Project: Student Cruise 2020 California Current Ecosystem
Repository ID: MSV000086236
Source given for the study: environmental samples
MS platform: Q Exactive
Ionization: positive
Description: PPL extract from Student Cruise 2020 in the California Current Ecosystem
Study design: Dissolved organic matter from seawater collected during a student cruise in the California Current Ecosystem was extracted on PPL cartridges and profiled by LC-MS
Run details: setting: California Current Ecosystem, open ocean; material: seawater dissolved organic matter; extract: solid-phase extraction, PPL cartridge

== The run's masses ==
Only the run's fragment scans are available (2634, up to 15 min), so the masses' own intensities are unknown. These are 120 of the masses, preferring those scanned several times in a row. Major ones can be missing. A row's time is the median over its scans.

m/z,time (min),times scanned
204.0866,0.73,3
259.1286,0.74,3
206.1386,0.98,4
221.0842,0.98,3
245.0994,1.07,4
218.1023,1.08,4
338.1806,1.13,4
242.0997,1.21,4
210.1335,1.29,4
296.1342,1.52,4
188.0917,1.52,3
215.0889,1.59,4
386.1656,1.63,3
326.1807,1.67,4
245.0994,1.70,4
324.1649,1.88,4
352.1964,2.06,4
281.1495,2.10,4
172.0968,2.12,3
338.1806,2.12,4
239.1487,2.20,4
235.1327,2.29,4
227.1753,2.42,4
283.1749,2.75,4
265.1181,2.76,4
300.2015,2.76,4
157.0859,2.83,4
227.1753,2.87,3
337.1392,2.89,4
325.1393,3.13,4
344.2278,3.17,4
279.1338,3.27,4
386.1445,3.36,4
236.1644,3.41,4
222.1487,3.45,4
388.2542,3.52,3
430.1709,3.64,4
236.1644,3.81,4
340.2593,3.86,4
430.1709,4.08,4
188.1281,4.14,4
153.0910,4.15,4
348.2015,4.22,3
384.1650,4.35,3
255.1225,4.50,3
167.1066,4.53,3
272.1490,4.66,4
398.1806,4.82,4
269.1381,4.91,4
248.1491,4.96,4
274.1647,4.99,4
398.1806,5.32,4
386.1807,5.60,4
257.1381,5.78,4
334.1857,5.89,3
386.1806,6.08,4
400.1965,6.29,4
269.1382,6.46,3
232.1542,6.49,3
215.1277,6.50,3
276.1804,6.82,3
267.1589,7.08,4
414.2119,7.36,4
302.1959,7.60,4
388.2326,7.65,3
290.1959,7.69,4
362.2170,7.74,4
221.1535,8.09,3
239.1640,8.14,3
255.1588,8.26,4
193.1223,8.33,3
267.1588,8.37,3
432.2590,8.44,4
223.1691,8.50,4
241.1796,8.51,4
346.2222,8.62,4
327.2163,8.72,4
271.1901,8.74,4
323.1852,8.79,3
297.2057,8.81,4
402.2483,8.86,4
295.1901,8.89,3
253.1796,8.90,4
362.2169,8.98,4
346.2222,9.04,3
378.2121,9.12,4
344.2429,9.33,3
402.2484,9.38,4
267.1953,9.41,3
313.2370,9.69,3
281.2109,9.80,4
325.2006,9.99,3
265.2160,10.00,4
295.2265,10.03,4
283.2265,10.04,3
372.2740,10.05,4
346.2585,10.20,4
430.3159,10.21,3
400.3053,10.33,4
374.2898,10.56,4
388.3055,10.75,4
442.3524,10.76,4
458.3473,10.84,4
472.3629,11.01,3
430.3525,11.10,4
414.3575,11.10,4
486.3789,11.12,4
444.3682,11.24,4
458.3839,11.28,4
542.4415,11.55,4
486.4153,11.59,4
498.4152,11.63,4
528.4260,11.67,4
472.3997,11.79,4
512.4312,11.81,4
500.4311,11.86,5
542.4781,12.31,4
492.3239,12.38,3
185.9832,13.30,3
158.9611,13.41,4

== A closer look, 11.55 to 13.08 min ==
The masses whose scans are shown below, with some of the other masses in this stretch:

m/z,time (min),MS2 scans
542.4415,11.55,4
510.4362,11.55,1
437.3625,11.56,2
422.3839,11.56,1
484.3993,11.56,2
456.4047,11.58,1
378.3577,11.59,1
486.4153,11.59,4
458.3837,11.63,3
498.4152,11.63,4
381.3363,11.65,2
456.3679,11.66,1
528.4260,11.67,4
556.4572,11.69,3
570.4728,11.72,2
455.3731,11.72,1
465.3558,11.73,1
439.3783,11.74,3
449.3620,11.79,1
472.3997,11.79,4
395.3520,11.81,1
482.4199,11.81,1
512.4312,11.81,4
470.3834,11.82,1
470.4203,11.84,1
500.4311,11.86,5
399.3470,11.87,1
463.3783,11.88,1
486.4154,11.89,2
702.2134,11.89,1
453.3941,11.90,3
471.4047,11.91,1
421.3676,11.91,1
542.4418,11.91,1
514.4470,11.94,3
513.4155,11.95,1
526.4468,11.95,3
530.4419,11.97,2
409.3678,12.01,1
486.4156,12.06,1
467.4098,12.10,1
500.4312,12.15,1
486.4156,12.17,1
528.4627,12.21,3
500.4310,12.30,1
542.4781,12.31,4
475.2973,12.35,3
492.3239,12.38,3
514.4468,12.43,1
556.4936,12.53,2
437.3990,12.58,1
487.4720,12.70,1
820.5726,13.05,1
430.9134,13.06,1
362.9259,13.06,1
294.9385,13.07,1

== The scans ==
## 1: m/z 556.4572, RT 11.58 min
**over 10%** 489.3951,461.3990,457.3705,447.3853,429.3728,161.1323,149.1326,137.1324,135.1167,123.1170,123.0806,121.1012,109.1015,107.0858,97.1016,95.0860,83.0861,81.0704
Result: C32H62NO6+; most likely C32H58O6 as [M+NH4]+. No structure assigned. Confidence 0.95.
Assigned peaks:
- 489.3951 C31H53O4+
- 461.3990 C30H53O3+
- 429.3728 C29H49O2+
- 161.1323 C12H17+
- 149.1326 C11H17+
- 137.1324 C10H17+
- 135.1167 C10H15+
- 123.1170 C9H15+
- 109.1015 C8H13+
- 107.0858 C8H11+
- 97.1016 C7H13+
- 95.0860 C7H11+
- 83.0861 C6H11+
- 81.0704 C6H9+

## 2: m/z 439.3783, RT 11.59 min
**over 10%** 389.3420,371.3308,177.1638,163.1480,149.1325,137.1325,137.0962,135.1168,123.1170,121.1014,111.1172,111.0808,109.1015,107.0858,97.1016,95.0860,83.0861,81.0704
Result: Best ion formula, uncertain: C27H51O4+. Confidence 0.72.
Assigned peaks:
- 389.3420 C26H45O2+
- 371.3308 C26H43O+
- 177.1638 C13H21+
- 163.1480 C12H19+
- 149.1325 C11H17+
- 137.1325 C10H17+
- 135.1168 C10H15+
- 123.1170 C9H15+
- 111.1172 C8H15+
- 111.0808 C7H11O+
- 109.1015 C8H13+
- 107.0858 C8H11+
- 97.1016 C7H13+
- 95.0860 C7H11+
- 83.0861 C6H11+
- 81.0704 C6H9+

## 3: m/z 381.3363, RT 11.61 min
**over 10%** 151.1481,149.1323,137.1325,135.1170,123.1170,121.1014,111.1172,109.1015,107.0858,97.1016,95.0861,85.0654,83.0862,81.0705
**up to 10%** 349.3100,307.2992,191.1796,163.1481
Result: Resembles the [M+H]+ spectrum of FA 18:2;O (m/z 297.2424); the precursor differs by +C6H12. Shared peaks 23, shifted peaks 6. Likely C24H44O3, observed as [M+H]+. The scaffold is a hypothesis.
Assigned peaks:
- 191.1796 C14H23+
- 163.1481 C12H19+
- 151.1481 C11H19+
- 149.1323 C11H17+
- 137.1325 C10H17+
- 135.1170 C10H15+
- 123.1170 C9H15+
- 111.1172 C8H15+
- 109.1015 C8H13+
- 107.0858 C8H11+
- 97.1016 C7H13+
- 95.0861 C7H11+
- 85.0654 C5H9O+
- 83.0862 C6H11+
- 81.0705 C6H9+

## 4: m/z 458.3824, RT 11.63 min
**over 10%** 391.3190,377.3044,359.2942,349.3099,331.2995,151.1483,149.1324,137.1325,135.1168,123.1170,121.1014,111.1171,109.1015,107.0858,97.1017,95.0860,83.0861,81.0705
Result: C26H52NO5+; most likely C26H48O5 as [M+NH4]+. No structure assigned. Confidence 0.98.
Assigned peaks:
- 377.3044 C24H41O3+
- 359.2942 C24H39O2+
- 349.3099 C23H41O2+
- 331.2995 C23H39O+
- 151.1483 C11H19+
- 149.1324 C11H17+
- 137.1325 C10H17+
- 135.1168 C10H15+
- 123.1170 C9H15+
- 111.1171 C8H15+
- 109.1015 C8H13+
- 107.0858 C8H11+
- 97.1017 C7H13+
- 95.0860 C7H11+
- 83.0861 C6H11+
- 81.0705 C6H9+

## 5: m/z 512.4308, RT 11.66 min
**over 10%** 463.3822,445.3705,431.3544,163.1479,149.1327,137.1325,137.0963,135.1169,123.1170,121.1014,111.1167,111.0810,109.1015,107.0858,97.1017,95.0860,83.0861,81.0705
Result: C30H58NO5+; most likely C30H54O5 as [M+NH4]+. No structure assigned. Confidence 0.96.
Assigned peaks:
- 163.1479 C12H19+
- 149.1327 C11H17+
- 137.1325 C10H17+
- 135.1169 C10H15+
- 123.1170 C9H15+
- 111.1167 C8H15+
- 111.0810 C7H11O+
- 109.1015 C8H13+
- 107.0858 C8H11+
- 97.1017 C7H13+
- 95.0860 C7H11+
- 83.0861 C6H11+
- 81.0705 C6H9+

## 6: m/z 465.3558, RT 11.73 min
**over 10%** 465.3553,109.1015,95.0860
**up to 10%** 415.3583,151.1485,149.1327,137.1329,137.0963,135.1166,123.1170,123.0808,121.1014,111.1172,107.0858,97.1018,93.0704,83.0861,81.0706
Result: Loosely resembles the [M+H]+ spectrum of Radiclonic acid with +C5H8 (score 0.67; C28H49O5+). Tentative formulas, best first: C28H49O5+, score 0.35. Fragments with one fitting formula: 151.1485 C11H19+, 149.1327 C11H17+, 137.1329 C10H17+, 135.1166 C10H15+, 123.1170 C9H15+, 111.1172 C8H15+, 109.1015 C8H13+, 107.0858 C8H11+, 95.0860 C7H11+, 93.0704 C7H9+.

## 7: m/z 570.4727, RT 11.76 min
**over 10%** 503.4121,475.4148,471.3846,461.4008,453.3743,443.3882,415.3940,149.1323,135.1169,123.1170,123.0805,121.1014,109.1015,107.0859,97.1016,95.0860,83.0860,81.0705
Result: C33H64NO6+; most likely C33H60O6 as [M+NH4]+. No structure assigned. Confidence 0.96.
Assigned peaks:
- 475.4148 C31H55O3+
- 471.3846 C31H51O3+
- 453.3743 C31H49O2+
- 443.3882 C30H51O2+
- 149.1323 C11H17+
- 135.1169 C10H15+
- 123.1170 C9H15+
- 109.1015 C8H13+
- 107.0859 C8H11+
- 97.1016 C7H13+
- 95.0860 C7H11+
- 83.0860 C6H11+
- 81.0705 C6H9+

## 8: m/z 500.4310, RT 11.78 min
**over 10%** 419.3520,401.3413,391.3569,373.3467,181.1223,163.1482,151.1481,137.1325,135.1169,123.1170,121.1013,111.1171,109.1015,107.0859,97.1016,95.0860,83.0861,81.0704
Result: C29H58NO5+; most likely C29H54O5 as [M+NH4]+. No structure assigned. Confidence 0.95.
Assigned peaks:
- 419.3520 C27H47O3+
- 401.3413 C27H45O2+
- 391.3569 C26H47O2+
- 373.3467 C26H45O+
- 181.1223 C11H17O2+
- 163.1482 C12H19+
- 151.1481 C11H19+
- 137.1325 C10H17+
- 135.1169 C10H15+
- 123.1170 C9H15+
- 111.1171 C8H15+
- 109.1015 C8H13+
- 107.0859 C8H11+
- 97.1016 C7H13+
- 95.0860 C7H11+
- 83.0861 C6H11+
- 81.0704 C6H9+

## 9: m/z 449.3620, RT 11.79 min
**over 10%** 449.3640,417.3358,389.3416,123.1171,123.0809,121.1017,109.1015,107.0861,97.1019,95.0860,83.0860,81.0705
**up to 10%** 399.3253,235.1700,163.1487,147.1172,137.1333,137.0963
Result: Best ion formula, uncertain: C28H49O4+. Confidence 0.90.
Assigned peaks:
- 449.3640 precursor
- 417.3358 C27H45O3+ loss of CH4O
- 399.3253 C27H43O2+
- 389.3416 C26H45O2+ loss of C2H4O2
- 235.1700 C15H23O2+
- 163.1487 C12H19+
- 147.1172 C11H15+
- 137.1333 C10H17+
- 123.1171 C9H15+
- 109.1015 C8H13+
- 107.0861 C8H11+
- 97.1019 C7H13+
- 95.0860 C7H11+
- 83.0860 C6H11+
- 81.0705 C6H9+

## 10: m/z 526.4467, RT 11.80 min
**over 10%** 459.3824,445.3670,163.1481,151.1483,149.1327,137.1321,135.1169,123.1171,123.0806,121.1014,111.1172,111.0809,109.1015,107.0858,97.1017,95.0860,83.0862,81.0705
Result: Tentative formulas, best first: C31H60NO5+, score 0.87. Under C31H60NO5+: assigned ions: 459.3824 C30H51O3+, 445.3670 C29H49O3+, 163.1481 C12H19+, 151.1483 C11H19+, 149.1327 C11H17+, 137.1321 C10H17+, 135.1169 C10H15+, 123.1171 C9H15+, 111.1172 C8H15+, 111.0809 C7H11O+, 109.1015 C8H13+, 107.0858 C8H11+, 97.1017 C7H13+, 95.0860 C7H11+, 83.0862 C6H11+, 81.0705 C6H9+.

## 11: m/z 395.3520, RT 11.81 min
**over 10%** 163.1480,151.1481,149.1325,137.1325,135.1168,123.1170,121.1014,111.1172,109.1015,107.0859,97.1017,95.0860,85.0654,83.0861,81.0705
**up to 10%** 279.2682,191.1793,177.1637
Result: Ion formula C25H47O3+; adduct and structure open. Confidence 0.93.
Assigned peaks:
- 279.2682 C19H35O+
- 191.1793 C14H23+
- 177.1637 C13H21+
- 163.1480 C12H19+
- 151.1481 C11H19+
- 149.1325 C11H17+
- 137.1325 C10H17+
- 135.1168 C10H15+
- 123.1170 C9H15+
- 111.1172 C8H15+
- 109.1015 C8H13+
- 107.0859 C8H11+
- 97.1017 C7H13+
- 95.0860 C7H11+
- 85.0654 C5H9O+
- 83.0861 C6H11+
- 81.0705 C6H9+

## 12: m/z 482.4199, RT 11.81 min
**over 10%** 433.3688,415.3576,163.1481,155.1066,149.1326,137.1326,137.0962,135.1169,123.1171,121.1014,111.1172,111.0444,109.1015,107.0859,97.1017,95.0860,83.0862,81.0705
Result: Ion formula C29H56NO4+; adduct and structure open. This ion alone may not settle the call. Confidence 0.92.
Assigned peaks:
- 433.3688 C28H49O3+
- 415.3576 C28H47O2+
- 163.1481 C12H19+
- 155.1066 C9H15O2+
- 149.1326 C11H17+
- 137.1326 C10H17+
- 135.1169 C10H15+
- 123.1171 C9H15+
- 111.1172 C8H15+
- 111.0444 C6H7O2+
- 109.1015 C8H13+
- 107.0859 C8H11+
- 97.1017 C7H13+
- 95.0860 C7H11+
- 83.0862 C6H11+
- 81.0705 C6H9+

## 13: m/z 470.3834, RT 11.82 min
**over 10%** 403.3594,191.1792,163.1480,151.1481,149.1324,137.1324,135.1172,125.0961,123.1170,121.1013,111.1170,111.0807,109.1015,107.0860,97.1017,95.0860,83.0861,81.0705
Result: C27H52NO5+; most likely C27H48O5 as [M+NH4]+. No structure assigned. Confidence 0.91.
Assigned peaks:
- 191.1792 C14H23+
- 163.1480 C12H19+
- 151.1481 C11H19+
- 149.1324 C11H17+
- 137.1324 C10H17+
- 135.1172 C10H15+
- 125.0961 C8H13O+
- 123.1170 C9H15+
- 111.1170 C8H15+
- 111.0807 C7H11O+
- 109.1015 C8H13+
- 107.0860 C8H11+
- 97.1017 C7H13+
- 95.0860 C7H11+
- 83.0861 C6H11+
- 81.0705 C6H9+

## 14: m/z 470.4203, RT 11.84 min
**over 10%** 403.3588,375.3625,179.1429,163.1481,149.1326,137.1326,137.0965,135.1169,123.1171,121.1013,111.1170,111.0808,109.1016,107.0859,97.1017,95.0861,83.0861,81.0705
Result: C28H56NO4+; most likely C28H52O4 as [M+NH4]+. No structure assigned. Confidence 0.95.
Assigned peaks:
- 375.3625 C26H47O+
- 179.1429 C12H19O+
- 163.1481 C12H19+
- 149.1326 C11H17+
- 137.1326 C10H17+
- 135.1169 C10H15+
- 123.1171 C9H15+
- 111.1170 C8H15+
- 111.0808 C7H11O+
- 109.1016 C8H13+
- 107.0859 C8H11+
- 97.1017 C7H13+
- 95.0861 C7H11+
- 83.0861 C6H11+
- 81.0705 C6H9+

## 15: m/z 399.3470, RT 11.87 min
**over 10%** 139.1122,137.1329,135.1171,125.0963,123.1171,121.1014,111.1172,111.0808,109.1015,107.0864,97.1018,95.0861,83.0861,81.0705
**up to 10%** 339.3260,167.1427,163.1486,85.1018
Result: C24H47O4+; most likely C24H46O4 as [M+H]+. No structure assigned. Confidence 0.93.
Assigned peaks:
- 339.3260 C22H43O2+ loss of C2H4O2
- 167.1427 C11H19O+
- 163.1486 C12H19+
- 139.1122 C9H15O+
- 137.1329 C10H17+
- 135.1171 C10H15+
- 125.0963 C8H13O+
- 123.1171 C9H15+
- 111.1172 C8H15+
- 111.0808 C7H11O+
- 109.1015 C8H13+
- 107.0864 C8H11+
- 97.1018 C7H13+
- 95.0861 C7H11+
- 85.1018 C6H13+
- 83.0861 C6H11+
- 81.0705 C6H9+

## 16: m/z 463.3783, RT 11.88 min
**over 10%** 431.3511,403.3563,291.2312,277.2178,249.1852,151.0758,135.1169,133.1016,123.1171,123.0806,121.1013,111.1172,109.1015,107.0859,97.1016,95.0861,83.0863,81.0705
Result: Best ion formula, uncertain: C29H51O4+. Confidence 0.81.
Assigned peaks:
- 431.3511 C28H47O3+ loss of CH4O
- 403.3563 C27H47O2+ loss of C2H4O2
- 291.2312 C19H31O2+
- 249.1852 C16H25O2+
- 151.0758 C9H11O2+
- 135.1169 C10H15+
- 123.1171 C9H15+
- 111.1172 C8H15+
- 109.1015 C8H13+
- 107.0859 C8H11+
- 97.1016 C7H13+
- 95.0861 C7H11+
- 83.0863 C6H11+
- 81.0705 C6H9+

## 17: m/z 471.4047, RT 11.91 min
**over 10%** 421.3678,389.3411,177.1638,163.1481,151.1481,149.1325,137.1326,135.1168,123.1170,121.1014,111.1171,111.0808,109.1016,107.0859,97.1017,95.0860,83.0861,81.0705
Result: Best ion formula, uncertain: C28H55O5+. This ion alone may not settle the call. Confidence 0.82.
Assigned peaks:
- 421.3678 C27H49O3+
- 389.3411 C26H45O2+
- 177.1638 C13H21+
- 163.1481 C12H19+
- 151.1481 C11H19+
- 149.1325 C11H17+
- 137.1326 C10H17+
- 135.1168 C10H15+
- 123.1170 C9H15+
- 111.1171 C8H15+
- 111.0808 C7H11O+
- 109.1016 C8H13+
- 107.0859 C8H11+
- 97.1017 C7H13+
- 95.0860 C7H11+
- 83.0861 C6H11+
- 81.0705 C6H9+

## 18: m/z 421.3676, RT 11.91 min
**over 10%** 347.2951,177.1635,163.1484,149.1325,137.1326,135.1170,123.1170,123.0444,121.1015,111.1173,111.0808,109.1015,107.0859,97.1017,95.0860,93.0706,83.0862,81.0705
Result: Ion formula C27H49O3+; adduct and structure open. Confidence 0.99.
Assigned peaks:
- 347.2951 C23H39O2+ loss of C4H10O
- 177.1635 C13H21+
- 163.1484 C12H19+
- 149.1325 C11H17+
- 137.1326 C10H17+
- 135.1170 C10H15+
- 123.1170 C9H15+
- 123.0444 C7H7O2+
- 111.1173 C8H15+
- 111.0808 C7H11O+
- 109.1015 C8H13+
- 107.0859 C8H11+
- 97.1017 C7H13+
- 95.0860 C7H11+
- 93.0706 C7H9+
- 83.0862 C6H11+
- 81.0705 C6H9+

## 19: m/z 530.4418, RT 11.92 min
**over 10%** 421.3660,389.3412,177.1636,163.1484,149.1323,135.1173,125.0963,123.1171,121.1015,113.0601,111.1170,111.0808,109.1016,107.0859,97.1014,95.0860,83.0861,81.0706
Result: Best ion formula, uncertain: C30H60NO6+. This ion alone may not settle the call. Confidence 0.87.
Assigned peaks:
- 177.1636 C13H21+
- 163.1484 C12H19+
- 149.1323 C11H17+
- 135.1173 C10H15+
- 125.0963 C8H13O+
- 123.1171 C9H15+
- 113.0601 C6H9O2+
- 111.1170 C8H15+
- 111.0808 C7H11O+
- 109.1016 C8H13+
- 107.0859 C8H11+
- 97.1014 C7H13+
- 95.0860 C7H11+
- 83.0861 C6H11+
- 81.0706 C6H9+

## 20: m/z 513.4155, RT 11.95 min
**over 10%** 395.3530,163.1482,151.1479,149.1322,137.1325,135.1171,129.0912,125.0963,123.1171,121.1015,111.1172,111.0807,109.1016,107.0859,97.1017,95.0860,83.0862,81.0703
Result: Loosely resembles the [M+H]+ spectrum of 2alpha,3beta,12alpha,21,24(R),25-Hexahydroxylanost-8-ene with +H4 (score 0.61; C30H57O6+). Tentative formulas, best first: C30H57O6+, score 0.63; C31H53N4O2+, score 0.09. If right, neutral C30H56O6, [M+H]+. Under C30H57O6+: fragment formulas: 395.3530 C25H47O3+, 163.1482 C12H19+, 151.1479 C11H19+, 149.1322 C11H17+, 137.1325 C10H17+, 135.1171 C10H15+, 129.0912 C7H13O2+, 125.0963 C8H13O+, 123.1171 C9H15+, 111.1172 C8H15+, 111.0807 C7H11O+, 109.1016 C8H13+, 107.0859 C8H11+, 97.1017 C7H13+, 95.0860 C7H11+, 83.0862 C6H11+, 81.0703 C6H9+.

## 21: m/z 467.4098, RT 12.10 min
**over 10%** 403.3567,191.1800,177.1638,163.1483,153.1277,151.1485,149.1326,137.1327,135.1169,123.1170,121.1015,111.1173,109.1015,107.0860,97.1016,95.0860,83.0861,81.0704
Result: Best ion formula, uncertain: C29H55O4+. This ion alone may not settle the call. Confidence 0.74.
Assigned peaks:
- 403.3567 C27H47O2+
- 191.1800 C14H23+
- 177.1638 C13H21+
- 163.1483 C12H19+
- 153.1277 C10H17O+
- 151.1485 C11H19+
- 149.1326 C11H17+
- 137.1327 C10H17+
- 135.1169 C10H15+
- 123.1170 C9H15+
- 111.1173 C8H15+
- 109.1015 C8H13+
- 107.0860 C8H11+
- 97.1016 C7H13+
- 95.0860 C7H11+
- 83.0861 C6H11+
- 81.0704 C6H9+

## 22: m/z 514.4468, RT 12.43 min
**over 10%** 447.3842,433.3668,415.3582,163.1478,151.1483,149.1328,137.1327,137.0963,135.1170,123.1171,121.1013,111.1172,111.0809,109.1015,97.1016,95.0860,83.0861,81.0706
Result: C30H60NO5+; most likely C30H56O5 as [M+NH4]+. No structure assigned. Confidence 0.96.
Assigned peaks:
- 447.3842 C29H51O3+
- 433.3668 C28H49O3+
- 415.3582 C28H47O2+
- 163.1478 C12H19+
- 151.1483 C11H19+
- 149.1328 C11H17+
- 137.1327 C10H17+
- 135.1170 C10H15+
- 123.1171 C9H15+
- 111.1172 C8H15+
- 111.0809 C7H11O+
- 109.1015 C8H13+
- 97.1016 C7H13+
- 95.0860 C7H11+
- 83.0861 C6H11+
- 81.0706 C6H9+

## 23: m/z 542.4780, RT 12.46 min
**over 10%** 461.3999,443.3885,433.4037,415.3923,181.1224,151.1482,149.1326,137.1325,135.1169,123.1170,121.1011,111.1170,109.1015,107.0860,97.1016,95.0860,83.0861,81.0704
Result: C32H64NO5+; most likely C32H60O5 as [M+NH4]+. No structure assigned. Confidence 0.93.
Assigned peaks:
- 461.3999 C30H53O3+
- 443.3885 C30H51O2+
- 433.4037 C29H53O2+
- 181.1224 C11H17O2+
- 151.1482 C11H19+
- 149.1326 C11H17+
- 137.1325 C10H17+
- 135.1169 C10H15+
- 123.1170 C9H15+
- 111.1170 C8H15+
- 109.1015 C8H13+
- 107.0860 C8H11+
- 97.1016 C7H13+
- 95.0860 C7H11+
- 83.0861 C6H11+
- 81.0704 C6H9+

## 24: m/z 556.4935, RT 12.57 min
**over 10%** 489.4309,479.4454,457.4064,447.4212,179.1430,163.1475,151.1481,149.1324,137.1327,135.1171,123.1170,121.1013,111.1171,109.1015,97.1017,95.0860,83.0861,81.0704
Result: C33H66NO5+; most likely C33H62O5 as [M+NH4]+. No structure assigned. Confidence 0.99.
Assigned peaks:
- 489.4309 C32H57O3+
- 479.4454 C31H59O3+ loss of C2H7NO2
- 447.4212 C30H55O2+
- 179.1430 C12H19O+
- 163.1475 C12H19+
- 151.1481 C11H19+
- 149.1324 C11H17+
- 137.1327 C10H17+
- 135.1171 C10H15+
- 123.1170 C9H15+
- 111.1171 C8H15+
- 109.1015 C8H13+
- 97.1017 C7H13+
- 95.0860 C7H11+
- 83.0861 C6H11+
- 81.0704 C6H9+

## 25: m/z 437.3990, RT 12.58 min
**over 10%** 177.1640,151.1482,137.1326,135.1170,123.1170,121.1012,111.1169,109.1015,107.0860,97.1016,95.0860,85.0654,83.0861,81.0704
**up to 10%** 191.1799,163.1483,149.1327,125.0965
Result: Ion formula C28H53O3+; adduct and structure open. Confidence 0.98.
Assigned peaks:
- 191.1799 C14H23+
- 177.1640 C13H21+
- 163.1483 C12H19+
- 151.1482 C11H19+
- 149.1327 C11H17+
- 137.1326 C10H17+
- 135.1170 C10H15+
- 125.0965 C8H13O+
- 123.1170 C9H15+
- 111.1169 C8H15+
- 109.1015 C8H13+
- 107.0860 C8H11+
- 97.1016 C7H13+
- 95.0860 C7H11+
- 85.0654 C5H9O+
- 83.0861 C6H11+
- 81.0704 C6H9+

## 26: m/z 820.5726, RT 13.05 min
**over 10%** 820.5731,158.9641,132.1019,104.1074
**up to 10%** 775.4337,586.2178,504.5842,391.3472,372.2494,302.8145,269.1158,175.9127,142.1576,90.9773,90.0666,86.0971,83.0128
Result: Fragments with one fitting formula: 132.1019 C6H14NO2+, 104.1074 C5H14NO+. Commonly read as 104.1074 (choline), though other structures fit.

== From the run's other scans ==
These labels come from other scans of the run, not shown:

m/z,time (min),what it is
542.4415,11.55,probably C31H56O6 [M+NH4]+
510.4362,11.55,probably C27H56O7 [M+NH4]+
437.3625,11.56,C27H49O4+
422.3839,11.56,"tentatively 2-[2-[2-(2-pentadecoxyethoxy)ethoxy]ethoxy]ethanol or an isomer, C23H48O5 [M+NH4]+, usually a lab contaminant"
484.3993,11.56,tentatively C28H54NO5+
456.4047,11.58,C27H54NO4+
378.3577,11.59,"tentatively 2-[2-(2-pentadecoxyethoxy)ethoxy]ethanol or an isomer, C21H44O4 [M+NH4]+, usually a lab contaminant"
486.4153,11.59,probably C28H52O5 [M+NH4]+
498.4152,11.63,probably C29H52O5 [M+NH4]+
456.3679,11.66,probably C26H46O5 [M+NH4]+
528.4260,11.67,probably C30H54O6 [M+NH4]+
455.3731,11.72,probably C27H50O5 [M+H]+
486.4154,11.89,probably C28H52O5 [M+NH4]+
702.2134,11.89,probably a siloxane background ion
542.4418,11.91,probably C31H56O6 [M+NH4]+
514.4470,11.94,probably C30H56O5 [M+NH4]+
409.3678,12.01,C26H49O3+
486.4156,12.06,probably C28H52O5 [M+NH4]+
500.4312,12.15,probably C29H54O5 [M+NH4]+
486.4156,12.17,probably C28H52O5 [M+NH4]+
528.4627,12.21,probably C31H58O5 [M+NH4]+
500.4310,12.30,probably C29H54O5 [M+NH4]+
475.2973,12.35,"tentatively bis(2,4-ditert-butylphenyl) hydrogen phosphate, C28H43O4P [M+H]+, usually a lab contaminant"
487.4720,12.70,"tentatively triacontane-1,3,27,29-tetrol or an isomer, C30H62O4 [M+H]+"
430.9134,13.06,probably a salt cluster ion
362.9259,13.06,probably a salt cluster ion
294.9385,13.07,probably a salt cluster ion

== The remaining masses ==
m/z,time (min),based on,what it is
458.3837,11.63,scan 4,probably C26H48O5 [M+NH4]+
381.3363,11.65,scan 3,probably C24H44O3 [M+H]+
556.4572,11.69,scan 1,probably C32H58O6 [M+NH4]+
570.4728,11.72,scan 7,probably C33H60O6 [M+NH4]+
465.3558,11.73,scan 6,unlabelled
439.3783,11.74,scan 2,tentatively C27H51O4+
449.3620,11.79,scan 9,tentatively C28H49O4+
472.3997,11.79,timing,probably [M+NH4]+ of the molecule that gives 455.3731 (C27H50O5)
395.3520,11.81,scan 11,C25H47O3+
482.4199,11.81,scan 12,probably C29H56NO4+
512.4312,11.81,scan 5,probably C30H54O5 [M+NH4]+
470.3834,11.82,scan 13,probably C27H48O5 [M+NH4]+
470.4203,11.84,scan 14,probably C28H52O4 [M+NH4]+
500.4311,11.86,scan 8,probably C29H54O5 [M+NH4]+
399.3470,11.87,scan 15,probably C24H46O4 [M+H]+
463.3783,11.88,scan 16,tentatively C29H51O4+
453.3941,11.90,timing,probably [M+H]+ of the molecule that gives 470.4203 (C28H52O4)
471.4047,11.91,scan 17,tentatively C28H55O5+
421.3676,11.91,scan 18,C27H49O3+
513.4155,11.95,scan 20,unlabelled
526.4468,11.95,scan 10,unlabelled
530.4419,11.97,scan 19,tentatively C30H60NO6+
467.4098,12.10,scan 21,tentatively C29H55O4+
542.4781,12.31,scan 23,probably C32H60O5 [M+NH4]+
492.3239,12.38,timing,"probably [M+NH4]+ of the molecule that gives 475.2973 (C28H43O4P), usually a lab contaminant"
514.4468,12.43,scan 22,probably C30H56O5 [M+NH4]+
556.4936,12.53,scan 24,probably C33H62O5 [M+NH4]+
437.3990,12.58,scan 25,C28H53O3+
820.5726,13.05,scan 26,unlabelled

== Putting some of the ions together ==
- At 11.72 min, 2 masses probably come from one molecule, C27H50O5: 455.3731 [M+H]+ and 472.3997 [M+NH4]+.
- At 11.84 min, 2 masses probably come from one molecule, C28H52O4: 470.4203 [M+NH4]+ and 453.3941 [M+H]+.
- At 12.35 min, 2 masses probably come from one molecule, tentatively bis(2,4-ditert-butylphenyl) hydrogen phosphate (C28H43O4P), usually a lab contaminant: 475.2973 [M+H]+ and 492.3239 [M+NH4]+.